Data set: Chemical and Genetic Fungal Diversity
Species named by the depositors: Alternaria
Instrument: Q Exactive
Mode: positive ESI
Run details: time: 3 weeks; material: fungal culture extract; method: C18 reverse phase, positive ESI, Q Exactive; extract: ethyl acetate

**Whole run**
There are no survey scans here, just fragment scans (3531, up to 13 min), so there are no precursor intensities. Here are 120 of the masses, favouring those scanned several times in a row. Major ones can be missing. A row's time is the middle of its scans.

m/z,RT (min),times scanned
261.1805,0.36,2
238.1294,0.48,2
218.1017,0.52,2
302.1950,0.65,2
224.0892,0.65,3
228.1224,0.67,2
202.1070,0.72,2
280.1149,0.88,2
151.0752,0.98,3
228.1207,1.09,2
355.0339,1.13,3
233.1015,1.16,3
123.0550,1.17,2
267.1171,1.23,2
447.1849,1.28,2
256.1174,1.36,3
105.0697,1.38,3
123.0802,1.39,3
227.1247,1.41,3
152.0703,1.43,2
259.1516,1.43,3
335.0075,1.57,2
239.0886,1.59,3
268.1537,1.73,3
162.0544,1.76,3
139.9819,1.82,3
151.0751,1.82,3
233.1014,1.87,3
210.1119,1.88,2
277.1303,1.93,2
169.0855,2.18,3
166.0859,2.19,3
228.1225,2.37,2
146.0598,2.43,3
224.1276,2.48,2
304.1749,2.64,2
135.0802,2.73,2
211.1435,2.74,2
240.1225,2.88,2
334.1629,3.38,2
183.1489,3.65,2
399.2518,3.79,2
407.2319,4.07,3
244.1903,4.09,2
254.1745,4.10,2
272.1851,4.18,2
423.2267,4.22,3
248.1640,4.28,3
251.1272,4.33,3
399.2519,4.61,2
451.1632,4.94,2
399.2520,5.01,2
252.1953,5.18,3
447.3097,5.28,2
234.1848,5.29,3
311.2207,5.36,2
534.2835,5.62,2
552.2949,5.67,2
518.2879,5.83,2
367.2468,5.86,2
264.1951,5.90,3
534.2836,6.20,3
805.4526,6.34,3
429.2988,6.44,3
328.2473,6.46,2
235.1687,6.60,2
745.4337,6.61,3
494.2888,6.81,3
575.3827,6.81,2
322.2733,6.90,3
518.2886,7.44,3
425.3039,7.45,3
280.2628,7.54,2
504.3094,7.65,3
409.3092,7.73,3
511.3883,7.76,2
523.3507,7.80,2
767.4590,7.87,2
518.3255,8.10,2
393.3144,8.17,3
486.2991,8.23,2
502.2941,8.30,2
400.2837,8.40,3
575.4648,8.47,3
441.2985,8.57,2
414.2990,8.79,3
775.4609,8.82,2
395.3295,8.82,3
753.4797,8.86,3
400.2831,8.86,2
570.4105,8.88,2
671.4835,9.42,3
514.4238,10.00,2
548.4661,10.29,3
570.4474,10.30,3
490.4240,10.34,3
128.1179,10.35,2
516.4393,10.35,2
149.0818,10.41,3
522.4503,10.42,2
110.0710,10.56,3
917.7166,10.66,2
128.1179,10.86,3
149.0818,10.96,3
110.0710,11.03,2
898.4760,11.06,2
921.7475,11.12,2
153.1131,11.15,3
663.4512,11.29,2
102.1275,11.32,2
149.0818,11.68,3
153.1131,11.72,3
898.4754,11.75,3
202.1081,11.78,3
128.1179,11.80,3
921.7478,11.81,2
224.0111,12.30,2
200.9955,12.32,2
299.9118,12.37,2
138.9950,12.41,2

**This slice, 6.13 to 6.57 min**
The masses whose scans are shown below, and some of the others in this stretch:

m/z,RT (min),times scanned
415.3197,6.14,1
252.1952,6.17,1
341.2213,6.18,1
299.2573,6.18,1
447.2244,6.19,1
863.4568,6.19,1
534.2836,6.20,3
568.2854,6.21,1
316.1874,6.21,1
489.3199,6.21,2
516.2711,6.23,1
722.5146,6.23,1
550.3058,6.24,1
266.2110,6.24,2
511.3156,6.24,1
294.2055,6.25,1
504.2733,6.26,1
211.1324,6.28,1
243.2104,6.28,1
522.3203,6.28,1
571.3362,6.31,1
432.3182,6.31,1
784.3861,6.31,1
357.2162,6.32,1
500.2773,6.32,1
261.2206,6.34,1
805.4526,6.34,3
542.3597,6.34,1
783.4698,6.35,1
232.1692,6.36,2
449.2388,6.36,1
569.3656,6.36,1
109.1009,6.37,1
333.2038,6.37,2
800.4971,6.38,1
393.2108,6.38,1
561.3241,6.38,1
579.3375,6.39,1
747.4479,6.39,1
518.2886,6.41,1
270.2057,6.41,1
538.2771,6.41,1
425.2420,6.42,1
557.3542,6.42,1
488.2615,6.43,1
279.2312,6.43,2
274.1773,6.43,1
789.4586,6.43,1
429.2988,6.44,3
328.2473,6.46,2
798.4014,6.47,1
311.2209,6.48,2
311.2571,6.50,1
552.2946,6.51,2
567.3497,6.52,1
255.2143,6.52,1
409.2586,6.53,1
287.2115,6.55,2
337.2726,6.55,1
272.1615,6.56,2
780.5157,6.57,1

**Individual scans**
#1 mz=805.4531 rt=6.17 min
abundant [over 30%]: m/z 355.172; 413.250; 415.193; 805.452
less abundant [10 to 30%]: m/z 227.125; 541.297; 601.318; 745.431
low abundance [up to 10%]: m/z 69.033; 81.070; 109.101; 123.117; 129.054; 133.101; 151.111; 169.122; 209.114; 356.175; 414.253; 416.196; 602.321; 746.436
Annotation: Mass differences fit C2H4O2 to 745.431. Fragments with one fitting formula: 169.122 C10H17O2+, 151.111 C10H15O+, 133.101 C10H13+, 129.054 C6H9O3+, 123.117 C9H15+, 109.101 C8H13+, 81.070 C6H9+, 69.033 C4H5O+.

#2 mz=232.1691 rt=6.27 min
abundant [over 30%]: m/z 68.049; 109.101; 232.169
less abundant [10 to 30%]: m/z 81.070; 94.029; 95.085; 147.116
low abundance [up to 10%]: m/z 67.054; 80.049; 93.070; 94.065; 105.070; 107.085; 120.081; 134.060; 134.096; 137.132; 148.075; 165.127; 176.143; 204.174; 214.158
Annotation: Ion formula C15H22NO+; adduct and structure open.
Annotated peaks:
- 232.169 = C15H22NO+ precursor
- 214.158 = C15H20N+
- 204.174 = C14H22N+
- 176.143 = C12H18N+
- 165.127 = C11H17O+
- 148.075 = C9H10NO+
- 147.116 = C11H15+
- 137.132 = C10H17+
- 134.096 = C9H12N+
- 134.060 = C8H8NO+
- 120.081 = C8H10N+
- 109.101 = C8H13+
- 107.085 = C8H11+
- 105.070 = C8H9+
- 95.085 = C7H11+
- 94.065 = C6H8N+
- 94.029 = C5H4NO+
- 93.070 = C7H9+
- 81.070 = C6H9+
- 80.049 = C5H6N+
- 68.049 = C4H6N+
- 67.054 = C5H7+

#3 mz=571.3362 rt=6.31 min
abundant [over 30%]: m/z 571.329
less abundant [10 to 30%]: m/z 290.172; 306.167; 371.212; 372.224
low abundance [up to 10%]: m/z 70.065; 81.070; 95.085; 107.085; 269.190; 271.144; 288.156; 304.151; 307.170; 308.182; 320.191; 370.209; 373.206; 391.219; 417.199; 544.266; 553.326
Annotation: Mass differences fit H2O to 553.326. Fragments with one fitting formula: 107.085 C8H11+, 95.085 C7H11+, 81.070 C6H9+, 70.065 C4H8N+. Possible markers: 70.065 (proline immonium).

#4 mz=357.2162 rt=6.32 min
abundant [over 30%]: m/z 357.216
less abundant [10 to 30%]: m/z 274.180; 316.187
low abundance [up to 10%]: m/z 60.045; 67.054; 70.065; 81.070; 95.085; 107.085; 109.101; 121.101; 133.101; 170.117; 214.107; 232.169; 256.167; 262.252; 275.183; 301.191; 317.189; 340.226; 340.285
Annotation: Fragments with one fitting formula: 121.101 C9H13+, 109.101 C8H13+, 95.085 C7H11+, 81.070 C6H9+.

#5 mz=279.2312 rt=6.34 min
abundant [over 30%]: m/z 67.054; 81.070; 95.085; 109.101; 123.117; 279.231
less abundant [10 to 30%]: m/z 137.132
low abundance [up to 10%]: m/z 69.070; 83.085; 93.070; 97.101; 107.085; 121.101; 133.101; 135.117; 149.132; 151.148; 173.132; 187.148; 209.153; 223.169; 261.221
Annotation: Ion formula C18H31O2+; adduct and structure open. Class: Fatty Acyls.
Annotated peaks:
- 279.231 = C18H31O2+ precursor
- 261.221 = C18H29O+
- 223.169 = C14H23O2+
- 209.153 = C13H21O2+
- 151.148 = C11H19+
- 149.132 = C11H17+
- 137.132 = C10H17+
- 135.117 = C10H15+
- 133.101 = C10H13+
- 123.117 = C9H15+
- 121.101 = C9H13+
- 109.101 = C8H13+
- 107.085 = C8H11+
- 97.101 = C7H13+
- 95.085 = C7H11+
- 93.070 = C7H9+
- 83.085 = C6H11+
- 81.070 = C6H9+
- 69.070 = C5H9+
- 67.054 = C5H7+

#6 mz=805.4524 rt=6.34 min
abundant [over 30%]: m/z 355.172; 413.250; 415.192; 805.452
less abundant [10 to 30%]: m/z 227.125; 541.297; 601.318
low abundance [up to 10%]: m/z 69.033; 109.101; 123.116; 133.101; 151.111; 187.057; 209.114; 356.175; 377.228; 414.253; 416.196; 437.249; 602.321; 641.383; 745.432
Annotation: Mass differences fit C2H4O2 to 745.432. Fragments with one fitting formula: 151.111 C10H15O+, 133.101 C10H13+, 123.116 C9H15+, 109.101 C8H13+, 69.033 C4H5O+.

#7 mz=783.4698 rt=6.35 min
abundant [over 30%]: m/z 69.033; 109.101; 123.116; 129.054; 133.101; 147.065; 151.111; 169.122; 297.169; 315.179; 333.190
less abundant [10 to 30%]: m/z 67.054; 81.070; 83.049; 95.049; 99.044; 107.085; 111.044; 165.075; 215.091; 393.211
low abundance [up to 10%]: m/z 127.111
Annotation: Fragments with one fitting formula: 169.122 C10H17O2+, 165.075 C6H13O5+, 151.111 C10H15O+, 147.065 C6H11O4+, 133.101 C10H13+, 129.054 C6H9O3+, 127.111 C8H15O+, 123.116 C9H15+, 111.044 C6H7O2+, 109.101 C8H13+, 107.085 C8H11+, 99.044 C5H7O2+, 95.049 C6H7O+, 83.049 C5H7O+, 81.070 C6H9+, 69.033 C4H5O+, 67.054 C5H7+.

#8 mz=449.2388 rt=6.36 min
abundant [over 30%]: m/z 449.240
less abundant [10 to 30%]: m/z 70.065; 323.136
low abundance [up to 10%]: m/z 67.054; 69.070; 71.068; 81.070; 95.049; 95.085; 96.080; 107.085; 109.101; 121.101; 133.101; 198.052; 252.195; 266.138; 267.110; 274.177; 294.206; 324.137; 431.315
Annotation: Tentative composition C22H33N4O6+. The call may need more than this one scan.
Annotated peaks:
- 449.240 = C22H33N4O6+ precursor
- 323.136 = C16H21NO6+•
- 294.206 = C17H28NO3+
- 267.110 = C13H17NO5+•
- 266.138 = C14H20NO4+
- 198.052 = C9H10O5+•
- 109.101 = C8H13+
- 107.085 = C8H11+
- 96.080 = C6H10N+
- 95.085 = C7H11+
- 95.049 = C6H7O+
- 81.070 = C6H9+
- 70.065 = C4H8N+
- 67.054 = C5H7+

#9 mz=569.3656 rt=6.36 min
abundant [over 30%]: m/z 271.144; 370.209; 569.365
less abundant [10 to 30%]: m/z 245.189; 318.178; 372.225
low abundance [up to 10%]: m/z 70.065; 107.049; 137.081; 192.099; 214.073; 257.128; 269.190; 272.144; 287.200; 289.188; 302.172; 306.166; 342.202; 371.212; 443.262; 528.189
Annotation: Fragments with one fitting formula: 107.049 C7H7O+, 70.065 C4H8N+.

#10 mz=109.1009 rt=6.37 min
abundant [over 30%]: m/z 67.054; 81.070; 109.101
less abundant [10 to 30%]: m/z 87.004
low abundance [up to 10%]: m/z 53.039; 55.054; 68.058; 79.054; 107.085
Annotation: Ion formula C8H13+; adduct and structure open.
Annotated peaks:
- 109.101 = C8H13+ precursor
- 81.070 = C6H9+
- 79.054 = C6H7+
- 67.054 = C5H7+
- 55.054 = C4H7+

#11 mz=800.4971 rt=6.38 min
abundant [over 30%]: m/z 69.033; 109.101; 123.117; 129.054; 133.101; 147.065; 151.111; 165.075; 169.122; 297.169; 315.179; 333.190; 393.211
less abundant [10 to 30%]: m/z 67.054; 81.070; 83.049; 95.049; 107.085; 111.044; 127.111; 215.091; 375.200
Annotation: Fragments with one fitting formula: 169.122 C10H17O2+, 165.075 C6H13O5+, 151.111 C10H15O+, 147.065 C6H11O4+, 133.101 C10H13+, 129.054 C6H9O3+, 127.111 C8H15O+, 123.117 C9H15+, 111.044 C6H7O2+, 109.101 C8H13+, 107.085 C8H11+, 95.049 C6H7O+, 83.049 C5H7O+, 81.070 C6H9+, 69.033 C4H5O+, 67.054 C5H7+.

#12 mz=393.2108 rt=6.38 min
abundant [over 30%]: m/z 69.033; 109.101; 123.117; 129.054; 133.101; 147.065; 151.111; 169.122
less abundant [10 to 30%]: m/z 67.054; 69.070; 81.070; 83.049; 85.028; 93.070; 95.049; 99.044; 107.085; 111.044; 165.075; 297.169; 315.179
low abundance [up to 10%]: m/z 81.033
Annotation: Ion C18H33O9+, likely [M+H]+ of C18H32O9; structure open.
Annotated peaks:
- 315.179 = C16H27O6+
- 297.169 = C16H25O5+
- 169.122 = C10H17O2+
- 165.075 = C6H13O5+
- 151.111 = C10H15O+
- 147.065 = C6H11O4+
- 133.101 = C10H13+
- 129.054 = C6H9O3+
- 123.117 = C9H15+
- 111.044 = C6H7O2+
- 109.101 = C8H13+
- 107.085 = C8H11+
- 99.044 = C5H7O2+
- 95.049 = C6H7O+
- 93.070 = C7H9+
- 85.028 = C4H5O2+
- 83.049 = C5H7O+
- 81.070 = C6H9+
- 81.033 = C5H5O+
- 69.070 = C5H9+
- 69.033 = C4H5O+
- 67.054 = C5H7+

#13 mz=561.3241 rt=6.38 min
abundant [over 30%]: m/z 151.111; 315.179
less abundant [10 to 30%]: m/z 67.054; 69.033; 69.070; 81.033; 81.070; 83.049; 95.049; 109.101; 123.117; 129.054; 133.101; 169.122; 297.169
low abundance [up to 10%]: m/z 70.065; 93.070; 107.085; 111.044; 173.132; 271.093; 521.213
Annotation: Tentative formulas, best first: C28H49O11+, score 0.29. Fragments with one fitting formula: 173.132 C13H17+, 169.122 C10H17O2+, 151.111 C10H15O+, 133.101 C10H13+, 129.054 C6H9O3+, 123.117 C9H15+, 111.044 C6H7O2+, 109.101 C8H13+, 107.085 C8H11+, 95.049 C6H7O+, 93.070 C7H9+, 83.049 C5H7O+, 81.070 C6H9+, 81.033 C5H5O+, 70.065 C4H8N+, 69.070 C5H9+, 69.033 C4H5O+, 67.054 C5H7+.

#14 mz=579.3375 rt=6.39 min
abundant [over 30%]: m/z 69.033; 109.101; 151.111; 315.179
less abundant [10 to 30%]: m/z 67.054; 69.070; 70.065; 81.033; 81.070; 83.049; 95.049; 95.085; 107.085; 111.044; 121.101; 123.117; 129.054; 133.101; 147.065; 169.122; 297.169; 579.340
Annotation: Tentative formulas, best first: C29H47N4O8+, score 0.60. If right, neutral C29H46N4O8, [M+H]+. Assuming C29H47N4O8+: fragments: 315.179 C16H27O6+, 297.169 C16H25O5+, 169.122 C10H17O2+, 151.111 C10H15O+, 147.065 C6H11O4+, 133.101 C10H13+, 129.054 C6H9O3+, 123.117 C9H15+, 121.101 C9H13+, 111.044 C6H7O2+, 109.101 C8H13+, 107.085 C8H11+, 95.085 C7H11+, 95.049 C6H7O+, 83.049 C5H7O+, 81.070 C6H9+, 81.033 C5H5O+, 70.065 C4H8N+, 69.070 C5H9+, 69.033 C4H5O+, 67.054 C5H7+.

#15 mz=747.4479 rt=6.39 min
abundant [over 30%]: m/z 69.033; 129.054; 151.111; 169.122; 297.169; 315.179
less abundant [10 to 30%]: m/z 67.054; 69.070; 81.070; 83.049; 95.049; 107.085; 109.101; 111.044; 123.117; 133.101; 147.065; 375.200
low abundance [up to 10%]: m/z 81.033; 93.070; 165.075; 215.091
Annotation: Ion formula C38H67O14+; adduct and structure open.
Annotated peaks:
- 375.200 = C18H31O8+
- 315.179 = C16H27O6+
- 297.169 = C16H25O5+
- 215.091 = C10H15O5+
- 169.122 = C10H17O2+
- 165.075 = C6H13O5+
- 151.111 = C10H15O+
- 147.065 = C6H11O4+
- 133.101 = C10H13+
- 129.054 = C6H9O3+
- 123.117 = C9H15+
- 111.044 = C6H7O2+
- 109.101 = C8H13+
- 107.085 = C8H11+
- 95.049 = C6H7O+
- 93.070 = C7H9+
- 83.049 = C5H7O+
- 81.070 = C6H9+
- 81.033 = C5H5O+
- 69.070 = C5H9+
- 69.033 = C4H5O+
- 67.054 = C5H7+

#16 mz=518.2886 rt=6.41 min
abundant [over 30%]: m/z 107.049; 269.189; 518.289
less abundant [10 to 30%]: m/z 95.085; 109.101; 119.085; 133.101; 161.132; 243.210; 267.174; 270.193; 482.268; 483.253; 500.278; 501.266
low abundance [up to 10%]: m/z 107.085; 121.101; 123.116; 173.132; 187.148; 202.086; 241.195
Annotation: Ion C32H40NO5+, likely [M+H]+ of C32H39NO5; structure open.
Chance of each structure for C32H39NO5 [M+H]+:
- C=CC1(C)C=C(C)C2C3C(Oc4ccc(cc4)CC4(O)NC(=O)C5(OC45)C(=O)C31)C1C(C)CC(C)CC21C: 0.15
- not listed: 0.85
Annotated peaks:
- 518.289 = C32H40NO5+ precursor
- 500.278 = C32H38NO4+
- 483.253 = C32H35O4+
- 482.268 = C32H36NO3+
- 269.189 = C19H25O+
- 267.174 = C19H23O+
- 243.210 = C18H27+
- 241.195 = C18H25+
- 202.086 = C12H12NO2+
- 187.148 = C14H19+
- 173.132 = C13H17+
- 161.132 = C12H17+
- 133.101 = C10H13+
- 123.116 = C9H15+
- 121.101 = C9H13+
- 119.085 = C9H11+
- 109.101 = C8H13+
- 107.085 = C8H11+
- 107.049 = C7H7O+
- 95.085 = C7H11+

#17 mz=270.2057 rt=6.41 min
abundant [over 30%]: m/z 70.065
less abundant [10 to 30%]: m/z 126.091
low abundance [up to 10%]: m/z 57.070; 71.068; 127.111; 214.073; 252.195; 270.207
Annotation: Ion C15H28NO3+, likely [M+H]+ of C15H27NO3; structure open.
Annotated peaks:
- 270.207 = C15H28NO3+ precursor
- 252.195 = C15H26NO2+
- 127.111 = C8H15O+
- 126.091 = C7H12NO+
- 70.065 = C4H8N+

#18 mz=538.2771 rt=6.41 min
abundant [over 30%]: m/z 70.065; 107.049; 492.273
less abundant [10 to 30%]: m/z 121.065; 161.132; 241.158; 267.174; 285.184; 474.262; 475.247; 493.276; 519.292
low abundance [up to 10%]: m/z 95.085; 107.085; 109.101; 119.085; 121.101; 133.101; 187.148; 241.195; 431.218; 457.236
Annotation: Tentative formulas, best first: C31H40NO7+, score 0.25. Mass differences fit CH2O2 to 492.273, CH2O2 + H2O to 474.262. Fragments with one fitting formula: 161.132 C12H17+, 133.101 C10H13+, 121.101 C9H13+, 121.065 C8H9O+, 119.085 C9H11+, 109.101 C8H13+, 107.085 C8H11+, 107.049 C7H7O+, 95.085 C7H11+, 70.065 C4H8N+. Possible markers: 70.065 (proline immonium).

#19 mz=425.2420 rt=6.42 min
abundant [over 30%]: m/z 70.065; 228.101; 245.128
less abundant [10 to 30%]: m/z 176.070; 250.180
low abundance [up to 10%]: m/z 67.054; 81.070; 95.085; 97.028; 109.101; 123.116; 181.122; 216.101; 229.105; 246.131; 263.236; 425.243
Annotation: Ion C25H33N2O4+, likely [M+H]+ of C25H32N2O4; structure open.
Annotated peaks:
- 425.243 = C25H33N2O4+ precursor
- 250.180 = C15H24NO2+
- 245.128 = C14H17N2O2+
- 228.101 = C14H14NO2+
- 216.101 = C13H14NO2+
- 176.070 = C10H10NO2+
- 95.085 = C7H11+
- 81.070 = C6H9+
- 70.065 = C4H8N+
- 67.054 = C5H7+

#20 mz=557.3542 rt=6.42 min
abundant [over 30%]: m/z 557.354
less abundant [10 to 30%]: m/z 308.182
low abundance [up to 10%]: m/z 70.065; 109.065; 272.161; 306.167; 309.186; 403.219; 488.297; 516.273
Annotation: Fragments with one fitting formula: 109.065 C7H9O+, 70.065 C4H8N+.

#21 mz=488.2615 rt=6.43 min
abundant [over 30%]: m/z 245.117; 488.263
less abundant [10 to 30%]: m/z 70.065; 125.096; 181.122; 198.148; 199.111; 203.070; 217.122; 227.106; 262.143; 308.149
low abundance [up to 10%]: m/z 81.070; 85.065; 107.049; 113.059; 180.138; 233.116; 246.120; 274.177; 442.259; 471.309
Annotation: Tentative formulas, best first: C27H38NO7+, score 0.30. Fragments with one fitting formula: 125.096 C8H13O+, 113.059 C6H9O2+, 107.049 C7H7O+, 85.065 C5H9O+, 81.070 C6H9+, 70.065 C4H8N+. Possible markers: 70.065 (proline immonium).

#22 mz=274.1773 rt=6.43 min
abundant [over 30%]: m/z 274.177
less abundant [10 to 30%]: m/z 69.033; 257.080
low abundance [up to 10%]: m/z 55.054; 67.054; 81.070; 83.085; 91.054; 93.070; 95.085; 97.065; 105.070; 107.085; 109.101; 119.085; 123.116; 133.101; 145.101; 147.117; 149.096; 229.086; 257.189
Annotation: Tentative composition C15H25NNaO2+. This ion alone may not settle the call.
Annotated peaks:
- 274.177 = C15H25NNaO2+ precursor
- 149.096 = C10H13O+
- 147.117 = C11H15+
- 145.101 = C11H13+
- 133.101 = C10H13+
- 123.116 = C9H15+
- 119.085 = C9H11+
- 109.101 = C8H13+
- 107.085 = C8H11+
- 105.070 = C8H9+
- 97.065 = C6H9O+
- 95.085 = C7H11+
- 93.070 = C7H9+
- 91.054 = C7H7+
- 83.085 = C6H11+
- 81.070 = C6H9+
- 69.033 = C4H5O+
- 67.054 = C5H7+
- 55.054 = C4H7+

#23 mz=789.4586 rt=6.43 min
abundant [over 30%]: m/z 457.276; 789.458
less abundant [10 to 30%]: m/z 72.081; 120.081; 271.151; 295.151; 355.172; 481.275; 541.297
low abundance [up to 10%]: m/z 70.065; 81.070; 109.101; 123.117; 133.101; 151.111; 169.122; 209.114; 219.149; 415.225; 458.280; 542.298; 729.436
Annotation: Mass differences fit C2H4O2 to 729.436. Fragments with one fitting formula: 169.122 C10H17O2+, 151.111 C10H15O+, 133.101 C10H13+, 123.117 C9H15+, 120.081 C8H10N+, 109.101 C8H13+, 81.070 C6H9+, 72.081 C4H10N+, 70.065 C4H8N+. Possible markers: 120.081 (phenylalanine immonium), 70.065 (proline immonium).

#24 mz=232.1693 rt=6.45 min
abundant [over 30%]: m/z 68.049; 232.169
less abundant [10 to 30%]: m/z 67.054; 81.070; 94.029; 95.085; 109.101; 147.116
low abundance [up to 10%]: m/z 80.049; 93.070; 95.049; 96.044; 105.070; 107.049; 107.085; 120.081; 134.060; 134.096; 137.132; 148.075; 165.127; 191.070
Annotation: Ion formula C15H22NO+; adduct and structure open.
Annotated peaks:
- 232.169 = C15H22NO+ precursor
- 165.127 = C11H17O+
- 148.075 = C9H10NO+
- 147.116 = C11H15+
- 137.132 = C10H17+
- 134.096 = C9H12N+
- 134.060 = C8H8NO+
- 120.081 = C8H10N+
- 109.101 = C8H13+
- 107.085 = C8H11+
- 107.049 = C7H7O+
- 105.070 = C8H9+
- 96.044 = C5H6NO+
- 95.085 = C7H11+
- 95.049 = C6H7O+
- 94.029 = C5H4NO+
- 93.070 = C7H9+
- 81.070 = C6H9+
- 80.049 = C5H6N+
- 68.049 = C4H6N+
- 67.054 = C5H7+

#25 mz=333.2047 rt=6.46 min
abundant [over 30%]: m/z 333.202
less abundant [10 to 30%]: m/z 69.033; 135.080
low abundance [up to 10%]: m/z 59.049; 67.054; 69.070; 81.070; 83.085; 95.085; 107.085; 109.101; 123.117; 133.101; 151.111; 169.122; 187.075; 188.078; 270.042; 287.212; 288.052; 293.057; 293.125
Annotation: Fragments with one fitting formula: 169.122 C10H17O2+, 151.111 C10H15O+, 135.080 C9H11O+, 133.101 C10H13+, 123.117 C9H15+, 109.101 C8H13+, 107.085 C8H11+, 95.085 C7H11+, 83.085 C6H11+, 81.070 C6H9+, 69.070 C5H9+, 69.033 C4H5O+, 67.054 C5H7+, 59.049 C3H7O+.

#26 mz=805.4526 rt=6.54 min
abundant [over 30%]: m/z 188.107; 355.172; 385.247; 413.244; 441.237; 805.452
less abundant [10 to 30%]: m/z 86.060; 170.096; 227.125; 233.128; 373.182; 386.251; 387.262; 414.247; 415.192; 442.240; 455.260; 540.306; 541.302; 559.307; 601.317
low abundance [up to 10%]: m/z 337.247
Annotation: Fragments with one fitting formula: 170.096 C12H12N+, 86.060 C4H8NO+.

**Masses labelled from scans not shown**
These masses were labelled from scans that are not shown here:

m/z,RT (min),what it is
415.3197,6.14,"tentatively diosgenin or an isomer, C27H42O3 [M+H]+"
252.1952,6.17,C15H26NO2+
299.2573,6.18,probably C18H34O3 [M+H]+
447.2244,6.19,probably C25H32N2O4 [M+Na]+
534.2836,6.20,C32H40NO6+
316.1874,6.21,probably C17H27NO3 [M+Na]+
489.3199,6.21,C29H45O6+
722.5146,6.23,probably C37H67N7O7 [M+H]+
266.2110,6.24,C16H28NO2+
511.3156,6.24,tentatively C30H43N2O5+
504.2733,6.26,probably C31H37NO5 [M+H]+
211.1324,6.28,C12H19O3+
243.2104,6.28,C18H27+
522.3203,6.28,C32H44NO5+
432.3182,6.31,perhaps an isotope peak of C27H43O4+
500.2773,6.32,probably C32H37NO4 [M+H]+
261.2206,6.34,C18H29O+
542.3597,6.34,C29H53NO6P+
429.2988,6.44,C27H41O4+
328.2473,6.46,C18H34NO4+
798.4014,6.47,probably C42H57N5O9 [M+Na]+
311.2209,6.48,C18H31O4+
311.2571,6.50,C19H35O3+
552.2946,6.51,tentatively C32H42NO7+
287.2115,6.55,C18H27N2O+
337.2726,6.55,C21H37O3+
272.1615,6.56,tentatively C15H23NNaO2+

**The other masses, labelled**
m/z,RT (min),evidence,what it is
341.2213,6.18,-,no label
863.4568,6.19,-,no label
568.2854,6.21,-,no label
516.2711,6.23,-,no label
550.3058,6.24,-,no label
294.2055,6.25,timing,probably [M+H]+ of the molecule that gives 316.1874 (C17H27NO3)
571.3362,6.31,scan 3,no label
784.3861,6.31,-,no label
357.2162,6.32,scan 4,no label
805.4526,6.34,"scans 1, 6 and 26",no label
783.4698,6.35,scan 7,no label
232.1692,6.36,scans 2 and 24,C15H22NO+
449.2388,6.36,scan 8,tentatively C22H33N4O6+
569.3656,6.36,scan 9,no label
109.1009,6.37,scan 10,C8H13+
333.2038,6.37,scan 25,no label
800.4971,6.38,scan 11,no label
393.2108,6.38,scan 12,probably C18H32O9 [M+H]+
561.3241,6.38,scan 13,no label
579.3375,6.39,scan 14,no label
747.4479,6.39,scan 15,C38H67O14+
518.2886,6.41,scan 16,probably C32H39NO5 [M+H]+
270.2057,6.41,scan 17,probably C15H27NO3 [M+H]+
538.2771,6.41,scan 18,no label
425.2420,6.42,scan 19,probably C25H32N2O4 [M+H]+
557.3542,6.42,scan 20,no label
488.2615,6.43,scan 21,no label
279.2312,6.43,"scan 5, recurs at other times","C18H31O2+ (perhaps background, or a peak's tail)"
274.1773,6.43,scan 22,tentatively C15H25NNaO2+
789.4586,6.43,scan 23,no label
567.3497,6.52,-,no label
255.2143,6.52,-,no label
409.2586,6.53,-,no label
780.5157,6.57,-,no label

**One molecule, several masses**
- At 6.21 min, 2 masses probably come from one molecule, C17H27NO3: 316.1874 [M+Na]+ and 294.2055 [M+H]+.